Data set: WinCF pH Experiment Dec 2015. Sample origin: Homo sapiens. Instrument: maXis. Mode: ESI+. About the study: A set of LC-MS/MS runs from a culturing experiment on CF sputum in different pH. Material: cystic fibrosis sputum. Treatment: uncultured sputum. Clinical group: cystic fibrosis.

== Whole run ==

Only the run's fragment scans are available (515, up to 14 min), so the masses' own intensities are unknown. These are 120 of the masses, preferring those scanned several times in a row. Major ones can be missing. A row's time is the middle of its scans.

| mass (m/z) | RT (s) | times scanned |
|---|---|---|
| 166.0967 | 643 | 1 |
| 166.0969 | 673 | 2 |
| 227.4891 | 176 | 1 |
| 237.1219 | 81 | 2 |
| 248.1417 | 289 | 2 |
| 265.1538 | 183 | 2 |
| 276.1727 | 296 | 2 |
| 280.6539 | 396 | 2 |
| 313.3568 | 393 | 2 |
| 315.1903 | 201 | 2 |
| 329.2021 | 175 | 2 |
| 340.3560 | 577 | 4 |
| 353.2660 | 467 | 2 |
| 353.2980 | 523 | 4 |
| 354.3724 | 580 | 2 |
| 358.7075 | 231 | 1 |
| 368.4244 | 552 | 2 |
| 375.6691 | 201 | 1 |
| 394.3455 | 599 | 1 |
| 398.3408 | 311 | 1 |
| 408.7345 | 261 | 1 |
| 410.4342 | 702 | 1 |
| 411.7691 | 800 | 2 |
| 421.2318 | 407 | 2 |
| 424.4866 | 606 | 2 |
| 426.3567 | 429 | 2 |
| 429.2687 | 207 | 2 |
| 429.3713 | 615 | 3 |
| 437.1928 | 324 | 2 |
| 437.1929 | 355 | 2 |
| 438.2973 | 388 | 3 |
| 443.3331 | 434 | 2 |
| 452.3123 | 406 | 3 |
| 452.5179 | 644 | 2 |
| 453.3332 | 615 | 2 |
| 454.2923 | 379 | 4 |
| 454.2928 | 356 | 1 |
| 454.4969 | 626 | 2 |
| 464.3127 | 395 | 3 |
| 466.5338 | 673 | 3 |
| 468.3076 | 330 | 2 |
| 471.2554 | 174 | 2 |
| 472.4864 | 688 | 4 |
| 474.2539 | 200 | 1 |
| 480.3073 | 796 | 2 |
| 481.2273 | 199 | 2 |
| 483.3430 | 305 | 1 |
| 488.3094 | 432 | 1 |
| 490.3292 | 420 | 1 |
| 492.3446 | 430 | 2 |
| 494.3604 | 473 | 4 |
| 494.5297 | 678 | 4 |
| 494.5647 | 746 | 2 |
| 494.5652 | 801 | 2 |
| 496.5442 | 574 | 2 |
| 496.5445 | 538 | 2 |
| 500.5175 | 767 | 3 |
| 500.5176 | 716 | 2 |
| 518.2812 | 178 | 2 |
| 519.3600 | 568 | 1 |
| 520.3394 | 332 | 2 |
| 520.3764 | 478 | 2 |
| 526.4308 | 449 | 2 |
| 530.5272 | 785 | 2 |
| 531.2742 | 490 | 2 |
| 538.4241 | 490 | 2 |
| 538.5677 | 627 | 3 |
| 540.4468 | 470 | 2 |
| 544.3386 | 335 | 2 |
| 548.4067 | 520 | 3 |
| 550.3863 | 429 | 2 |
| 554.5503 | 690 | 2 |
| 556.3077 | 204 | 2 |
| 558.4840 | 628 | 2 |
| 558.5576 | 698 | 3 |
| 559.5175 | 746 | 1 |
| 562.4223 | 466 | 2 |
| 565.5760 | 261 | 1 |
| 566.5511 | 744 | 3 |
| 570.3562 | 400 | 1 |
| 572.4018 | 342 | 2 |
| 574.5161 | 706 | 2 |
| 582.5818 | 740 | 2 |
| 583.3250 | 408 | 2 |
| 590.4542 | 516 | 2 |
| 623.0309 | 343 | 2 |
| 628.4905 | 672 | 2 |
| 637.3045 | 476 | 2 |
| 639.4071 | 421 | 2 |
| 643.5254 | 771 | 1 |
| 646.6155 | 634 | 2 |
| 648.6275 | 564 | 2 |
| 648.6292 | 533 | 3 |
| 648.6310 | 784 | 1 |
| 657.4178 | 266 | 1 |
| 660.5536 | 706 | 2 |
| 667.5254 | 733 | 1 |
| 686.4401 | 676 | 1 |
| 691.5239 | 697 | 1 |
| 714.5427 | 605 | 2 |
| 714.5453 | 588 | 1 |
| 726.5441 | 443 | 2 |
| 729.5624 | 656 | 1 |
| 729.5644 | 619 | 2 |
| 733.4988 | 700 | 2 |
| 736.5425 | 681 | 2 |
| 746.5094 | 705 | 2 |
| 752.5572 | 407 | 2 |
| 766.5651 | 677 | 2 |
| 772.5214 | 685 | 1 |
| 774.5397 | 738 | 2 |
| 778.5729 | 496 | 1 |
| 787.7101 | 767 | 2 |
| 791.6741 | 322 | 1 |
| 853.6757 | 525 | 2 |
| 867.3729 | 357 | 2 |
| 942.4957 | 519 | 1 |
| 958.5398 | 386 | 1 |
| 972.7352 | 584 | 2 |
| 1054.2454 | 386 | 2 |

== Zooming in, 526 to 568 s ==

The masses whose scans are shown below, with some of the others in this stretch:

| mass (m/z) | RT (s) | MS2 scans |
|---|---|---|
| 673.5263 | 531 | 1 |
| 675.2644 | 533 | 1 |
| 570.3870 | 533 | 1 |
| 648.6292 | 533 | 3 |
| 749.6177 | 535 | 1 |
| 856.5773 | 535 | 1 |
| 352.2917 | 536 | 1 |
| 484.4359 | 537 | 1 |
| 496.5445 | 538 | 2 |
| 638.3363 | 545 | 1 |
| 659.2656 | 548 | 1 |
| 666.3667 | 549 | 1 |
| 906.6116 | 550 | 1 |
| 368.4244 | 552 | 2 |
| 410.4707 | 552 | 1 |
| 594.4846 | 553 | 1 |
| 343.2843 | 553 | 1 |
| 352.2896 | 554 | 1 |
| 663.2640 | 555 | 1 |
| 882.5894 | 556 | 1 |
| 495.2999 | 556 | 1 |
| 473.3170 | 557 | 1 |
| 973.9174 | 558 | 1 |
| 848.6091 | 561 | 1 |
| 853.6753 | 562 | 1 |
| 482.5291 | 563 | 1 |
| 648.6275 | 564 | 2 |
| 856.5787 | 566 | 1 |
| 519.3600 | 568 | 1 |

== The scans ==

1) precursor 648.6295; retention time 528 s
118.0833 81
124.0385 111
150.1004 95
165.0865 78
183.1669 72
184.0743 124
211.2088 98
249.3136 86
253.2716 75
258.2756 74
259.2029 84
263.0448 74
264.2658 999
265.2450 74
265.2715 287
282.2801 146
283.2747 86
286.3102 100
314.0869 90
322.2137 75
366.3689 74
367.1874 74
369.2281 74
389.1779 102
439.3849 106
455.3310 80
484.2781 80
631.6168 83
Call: Formula candidates: C42H82NO3+ 0.23. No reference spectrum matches.

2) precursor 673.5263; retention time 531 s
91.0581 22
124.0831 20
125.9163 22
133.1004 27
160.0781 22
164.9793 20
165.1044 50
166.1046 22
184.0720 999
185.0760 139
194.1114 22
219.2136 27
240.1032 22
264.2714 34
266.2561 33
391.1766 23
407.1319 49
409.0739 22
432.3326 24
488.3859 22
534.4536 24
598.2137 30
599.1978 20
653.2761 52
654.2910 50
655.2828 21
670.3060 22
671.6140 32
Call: sphingomyelin; SM 32:2;O2; C37H73N2O6P; [M+H]+.

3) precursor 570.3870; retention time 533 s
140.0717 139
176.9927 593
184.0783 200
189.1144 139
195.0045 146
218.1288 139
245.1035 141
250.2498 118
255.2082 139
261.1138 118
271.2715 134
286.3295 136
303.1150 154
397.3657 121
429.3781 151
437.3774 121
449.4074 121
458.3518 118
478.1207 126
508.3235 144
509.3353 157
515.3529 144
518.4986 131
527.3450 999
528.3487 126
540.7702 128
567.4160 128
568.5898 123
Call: Likely the lipid LPE O-24:2 (C29H58NO6P, [M+Na]+). This ion alone may not settle the call.
Fragment ions:
- 527.3450 C27H53NaO6P+ (loss of C2H5N)
- 509.3353 C27H51NaO5P+ (loss of C2H7NO)
- 449.4074 C26H58O3P+ (loss of C3NNaO3)
- 397.3657 C25H49O3+ (loss of C4H9NNaO3P)
- 250.2498 C15H33NNa+
- 189.1144 C12H15NO+•

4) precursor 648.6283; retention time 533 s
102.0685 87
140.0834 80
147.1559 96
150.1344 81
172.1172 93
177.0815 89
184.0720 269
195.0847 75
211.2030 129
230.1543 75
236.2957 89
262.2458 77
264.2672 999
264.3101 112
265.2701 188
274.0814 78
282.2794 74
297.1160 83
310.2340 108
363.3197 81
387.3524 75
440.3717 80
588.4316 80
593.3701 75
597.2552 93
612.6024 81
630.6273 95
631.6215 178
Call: Fragments are those of a ceramide. Mass fits Cer 18:1;O2/24:1, C42H81NO3, as [M+H]+.
Fragment ions:
- 612.6024 C42H78NO+ (loss of 2 H2O)
- 282.2794 C18H36NO+
- 264.2672 C18H34N+

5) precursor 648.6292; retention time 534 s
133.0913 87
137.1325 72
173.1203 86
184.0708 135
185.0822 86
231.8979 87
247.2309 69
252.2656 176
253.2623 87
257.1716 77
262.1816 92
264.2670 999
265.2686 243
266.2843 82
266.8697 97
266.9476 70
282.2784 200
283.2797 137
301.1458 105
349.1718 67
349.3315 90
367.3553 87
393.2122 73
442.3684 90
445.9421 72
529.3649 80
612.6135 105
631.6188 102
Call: By mass alone: 137.1325 C10H17+. Formula candidates: C42H82NO3+ 0.18. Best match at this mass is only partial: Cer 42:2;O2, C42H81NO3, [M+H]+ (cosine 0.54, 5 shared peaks).

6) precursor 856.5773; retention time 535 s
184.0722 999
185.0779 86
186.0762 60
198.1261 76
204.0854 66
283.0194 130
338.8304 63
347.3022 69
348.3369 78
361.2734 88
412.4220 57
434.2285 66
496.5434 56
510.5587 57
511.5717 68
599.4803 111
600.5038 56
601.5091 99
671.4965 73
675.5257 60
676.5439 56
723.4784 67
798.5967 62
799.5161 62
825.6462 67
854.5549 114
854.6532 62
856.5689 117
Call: Likely the lipid PC 42:9 (C50H82NO8P, [M+H]+).
Fragment ions:
- 510.5587 C34H72NO+
- 496.5434 C33H70NO+
- 361.2734 C23H37O3+
- 204.0854 C8H14NO5+

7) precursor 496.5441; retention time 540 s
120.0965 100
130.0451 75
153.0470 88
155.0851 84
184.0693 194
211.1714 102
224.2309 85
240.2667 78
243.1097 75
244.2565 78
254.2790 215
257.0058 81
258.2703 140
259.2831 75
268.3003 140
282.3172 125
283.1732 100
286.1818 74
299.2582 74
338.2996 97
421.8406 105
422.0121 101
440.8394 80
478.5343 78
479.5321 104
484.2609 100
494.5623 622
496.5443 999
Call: Mass differences fit H2O to 478.5343. By mass alone: 155.0851 C12H11+. No formula scored well. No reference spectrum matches.

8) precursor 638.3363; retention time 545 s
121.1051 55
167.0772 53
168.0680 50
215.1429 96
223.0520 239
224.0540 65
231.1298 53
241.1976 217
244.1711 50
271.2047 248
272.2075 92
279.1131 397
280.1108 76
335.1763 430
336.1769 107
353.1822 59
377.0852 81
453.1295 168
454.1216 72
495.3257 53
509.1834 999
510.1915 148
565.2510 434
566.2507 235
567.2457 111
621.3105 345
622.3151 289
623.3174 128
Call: Tentative composition C33H54NO7P2+.
Fragment ions:
- 622.3151 C33H52O7P2+•
- 621.3105 C33H51O7P2+ (loss of NH3)
- 567.2457 C28H43NO7P2+•
- 566.2507 C29H44O7P2+•
- 510.1915 C25H36O7P2+•
- 509.1834 C25H35O7P2+ (loss of C8H19N)
- 280.1108 C21H14N+
- 271.2047 C19H27O+
- 215.1429 C15H19O+
Ranked candidates for C33H50O7P2 [M+NH4]+:
- CC(C)(C)c1ccc(OP2OCC3(CO2)COP(=O)(Oc2ccc(C(C)(C)C)cc2C(C)(C)C)OC3)c(C(C)(C)C)c1 (0.12)
- not listed (0.88)

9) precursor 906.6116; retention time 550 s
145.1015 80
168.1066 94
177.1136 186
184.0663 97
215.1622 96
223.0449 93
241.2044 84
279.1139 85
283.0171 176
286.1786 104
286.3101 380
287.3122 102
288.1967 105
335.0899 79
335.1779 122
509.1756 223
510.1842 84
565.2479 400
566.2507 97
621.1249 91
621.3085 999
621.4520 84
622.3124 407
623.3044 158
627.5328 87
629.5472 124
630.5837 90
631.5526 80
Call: By mass alone: 145.1015 C11H13+. No formula scored well. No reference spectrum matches.

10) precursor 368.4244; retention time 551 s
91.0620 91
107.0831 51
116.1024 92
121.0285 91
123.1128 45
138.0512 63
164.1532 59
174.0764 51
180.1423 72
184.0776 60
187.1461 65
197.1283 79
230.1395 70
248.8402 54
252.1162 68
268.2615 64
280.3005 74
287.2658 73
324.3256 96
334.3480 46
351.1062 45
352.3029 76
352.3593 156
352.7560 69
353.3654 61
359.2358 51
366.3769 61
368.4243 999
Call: Tentative composition C25H54N+. This scan alone may not settle the call.

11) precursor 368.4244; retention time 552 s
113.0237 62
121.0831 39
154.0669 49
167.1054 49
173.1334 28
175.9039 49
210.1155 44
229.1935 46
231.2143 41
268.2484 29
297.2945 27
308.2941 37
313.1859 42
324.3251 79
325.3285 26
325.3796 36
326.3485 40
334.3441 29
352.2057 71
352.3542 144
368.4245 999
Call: Tentative composition C25H54N+. This scan alone may not settle the call.

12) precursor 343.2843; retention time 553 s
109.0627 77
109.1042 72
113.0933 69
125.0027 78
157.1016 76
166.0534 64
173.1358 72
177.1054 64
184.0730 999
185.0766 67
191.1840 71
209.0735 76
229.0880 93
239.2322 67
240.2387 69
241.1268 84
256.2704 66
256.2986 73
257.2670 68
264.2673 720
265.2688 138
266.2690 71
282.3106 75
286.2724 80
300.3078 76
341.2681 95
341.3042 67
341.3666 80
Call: Formula candidates: C21H35N4+ 0.11. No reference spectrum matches.

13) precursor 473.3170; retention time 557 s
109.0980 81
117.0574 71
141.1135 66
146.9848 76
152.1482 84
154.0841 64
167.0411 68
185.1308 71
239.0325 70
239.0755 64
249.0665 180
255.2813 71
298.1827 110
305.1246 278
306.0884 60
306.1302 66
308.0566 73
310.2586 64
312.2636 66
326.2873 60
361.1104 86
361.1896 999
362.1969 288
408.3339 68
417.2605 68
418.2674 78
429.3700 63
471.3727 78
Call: C29H46O3P+; most likely C29H45O3P as [M+H]+. No structure assigned. Class: Benzene and substituted derivatives. This scan alone may not settle the call.
Fragment ions:
- 362.1969 C21H31O3P+•
- 361.1896 C21H30O3P+ (loss of C8H16)
- 249.0665 C13H14O3P+
- 185.1308 C14H17+
Ranked candidates for C29H45O3P [M+H]+:
- CC(C)(C)c1ccc(OP(C)(=O)Oc2ccc(C(C)(C)C)cc2C(C)(C)C)c(C(C)(C)C)c1 (0.20)
- bis(2,4-ditert-butylphenyl) methyl phosphite, COP(Oc1ccc(C(C)(C)C)cc1C(C)(C)C)Oc1ccc(C(C)(C)C)cc1C(C)(C)C (0.11)
- Cc1cc(C(C)(C)C)c(OP(O)Oc2ccc(C(C)(C)C)cc2C(C)(C)C)c(C(C)(C)C)c1 (0.09)
- not listed (0.60)

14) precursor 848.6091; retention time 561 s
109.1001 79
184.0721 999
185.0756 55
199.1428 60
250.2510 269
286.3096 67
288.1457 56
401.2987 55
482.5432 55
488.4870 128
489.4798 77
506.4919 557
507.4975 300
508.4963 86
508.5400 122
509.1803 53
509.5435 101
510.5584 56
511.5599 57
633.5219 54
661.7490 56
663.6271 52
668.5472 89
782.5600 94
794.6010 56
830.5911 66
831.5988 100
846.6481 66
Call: Tentative composition C49H87NO8P+. This scan alone may not settle the call.
Fragment ions:
- 794.6010 C46H85NO7P+ (loss of C3H2O)
- 663.6271 C43H83O4+ (loss of C6H4NO4P)
- 510.5584 C34H72NO+
- 508.5400 C34H70NO+
- 506.4919 C33H64NO2+
- 286.3096 C18H40NO+
- 250.2510 C17H32N+
- 109.1001 C8H13+

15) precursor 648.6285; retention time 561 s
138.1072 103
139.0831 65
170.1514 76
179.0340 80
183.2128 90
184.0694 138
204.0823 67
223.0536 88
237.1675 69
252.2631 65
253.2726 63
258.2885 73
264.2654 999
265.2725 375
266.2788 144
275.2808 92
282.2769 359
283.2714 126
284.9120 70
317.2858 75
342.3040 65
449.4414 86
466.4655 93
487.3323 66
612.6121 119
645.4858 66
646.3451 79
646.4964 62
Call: Fragments are those of a ceramide. Mass fits Cer 18:1;O2/24:1, C42H81NO3, as [M+H]+.
Fragment ions:
- 282.2769 C18H36NO+

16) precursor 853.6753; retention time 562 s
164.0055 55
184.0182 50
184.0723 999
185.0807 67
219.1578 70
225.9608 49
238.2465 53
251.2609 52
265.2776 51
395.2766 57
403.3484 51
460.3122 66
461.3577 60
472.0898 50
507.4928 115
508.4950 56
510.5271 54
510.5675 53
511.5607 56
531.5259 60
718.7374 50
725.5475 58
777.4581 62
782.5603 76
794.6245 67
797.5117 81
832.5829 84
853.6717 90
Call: Tentative composition C49H94N2O7P+.
Fragment ions:
- 853.6717 precursor
- 725.5475 C42H78O7P+ (loss of C7H16N2)
- 507.4928 C37H63+
- 219.1578 C11H23O4+
- 185.0807 C9H13O4+

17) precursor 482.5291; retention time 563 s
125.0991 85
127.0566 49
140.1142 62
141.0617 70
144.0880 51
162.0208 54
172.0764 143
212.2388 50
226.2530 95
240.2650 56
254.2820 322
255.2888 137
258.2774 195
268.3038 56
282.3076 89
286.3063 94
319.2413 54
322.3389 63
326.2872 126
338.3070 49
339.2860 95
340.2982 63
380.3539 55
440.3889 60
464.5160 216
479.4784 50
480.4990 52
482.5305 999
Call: Tentative composition C32H68NO+. This scan alone may not settle the call.

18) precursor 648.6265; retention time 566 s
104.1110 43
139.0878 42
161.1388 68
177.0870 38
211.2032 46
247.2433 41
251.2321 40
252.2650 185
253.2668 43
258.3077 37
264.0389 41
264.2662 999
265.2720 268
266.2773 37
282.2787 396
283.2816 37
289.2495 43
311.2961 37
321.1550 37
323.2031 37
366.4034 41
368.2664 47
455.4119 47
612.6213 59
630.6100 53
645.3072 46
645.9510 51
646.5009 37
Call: Fragments are those of a ceramide. Mass fits Cer 18:1;O2/24:1, C42H81NO3, as [M+H]+.
Fragment ions:
- 289.2495 C20H33O+
- 282.2787 C18H36NO+
- 264.2662 C18H34N+

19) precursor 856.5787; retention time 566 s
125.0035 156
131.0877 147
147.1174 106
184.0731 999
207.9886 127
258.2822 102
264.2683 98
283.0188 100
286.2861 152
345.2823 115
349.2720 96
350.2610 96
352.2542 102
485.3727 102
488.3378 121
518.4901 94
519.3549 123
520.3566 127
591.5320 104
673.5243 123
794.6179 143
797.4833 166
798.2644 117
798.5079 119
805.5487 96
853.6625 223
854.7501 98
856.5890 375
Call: Lipid: PC 42:9 (C50H82NO8P, [M+H]+).
Fragment ions:
- 856.5890 precursor
- 798.5079 C46H73NO8P+ (loss of C4H10)
- 591.5320 C38H71O4+
- 520.3566 C30H51NO4P+
- 519.3549 C31H52O4P+
- 518.4901 C34H64NO2+
- 488.3378 C29H46NO5+
- 349.2720 C22H37O3+
- 264.2683 C18H34N+
- 147.1174 C11H15+

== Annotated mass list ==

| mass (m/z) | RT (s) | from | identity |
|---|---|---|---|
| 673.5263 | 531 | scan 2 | SM 32:2;O2, C37H73N2O6P [M+H]+ |
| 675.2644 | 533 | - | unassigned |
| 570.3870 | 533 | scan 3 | likely LPE O-24:2, C29H58NO6P [M+Na]+ |
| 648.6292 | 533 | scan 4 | Cer 18:1;O2/24:1, C42H81NO3 [M+H]+ |
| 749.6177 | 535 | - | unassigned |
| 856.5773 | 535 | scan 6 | likely PC 42:9, C50H82NO8P [M+H]+ |
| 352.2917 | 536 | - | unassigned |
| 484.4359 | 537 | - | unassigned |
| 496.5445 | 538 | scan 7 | unassigned |
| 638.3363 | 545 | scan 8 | tentatively C33H54NO7P2+ |
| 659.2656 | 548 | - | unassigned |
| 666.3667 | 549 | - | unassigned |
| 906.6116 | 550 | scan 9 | unassigned |
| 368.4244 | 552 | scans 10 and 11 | tentatively C25H54N+ |
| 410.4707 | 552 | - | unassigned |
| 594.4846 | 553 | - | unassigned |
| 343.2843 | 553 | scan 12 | unassigned |
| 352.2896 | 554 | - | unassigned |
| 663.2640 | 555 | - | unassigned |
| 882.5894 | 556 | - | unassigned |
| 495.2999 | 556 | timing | probably [M+Na]+ of the molecule that gives 473.3170 (C29H45O3P) |
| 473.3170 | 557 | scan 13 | probably C29H45O3P [M+H]+ |
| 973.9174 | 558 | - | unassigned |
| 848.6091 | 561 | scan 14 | tentatively C49H87NO8P+ |
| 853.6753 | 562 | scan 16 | tentatively C49H94N2O7P+ |
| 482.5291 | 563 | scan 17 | tentatively C32H68NO+ |
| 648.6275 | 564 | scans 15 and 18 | Cer 18:1;O2/24:1, C42H81NO3 [M+H]+ |
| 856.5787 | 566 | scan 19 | PC 42:9, C50H82NO8P [M+H]+ |
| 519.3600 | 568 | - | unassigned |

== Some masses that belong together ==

- At 557 s, 2 masses probably come from one molecule, C29H45O3P: 473.3170 [M+H]+ and 495.2999 [M+Na]+.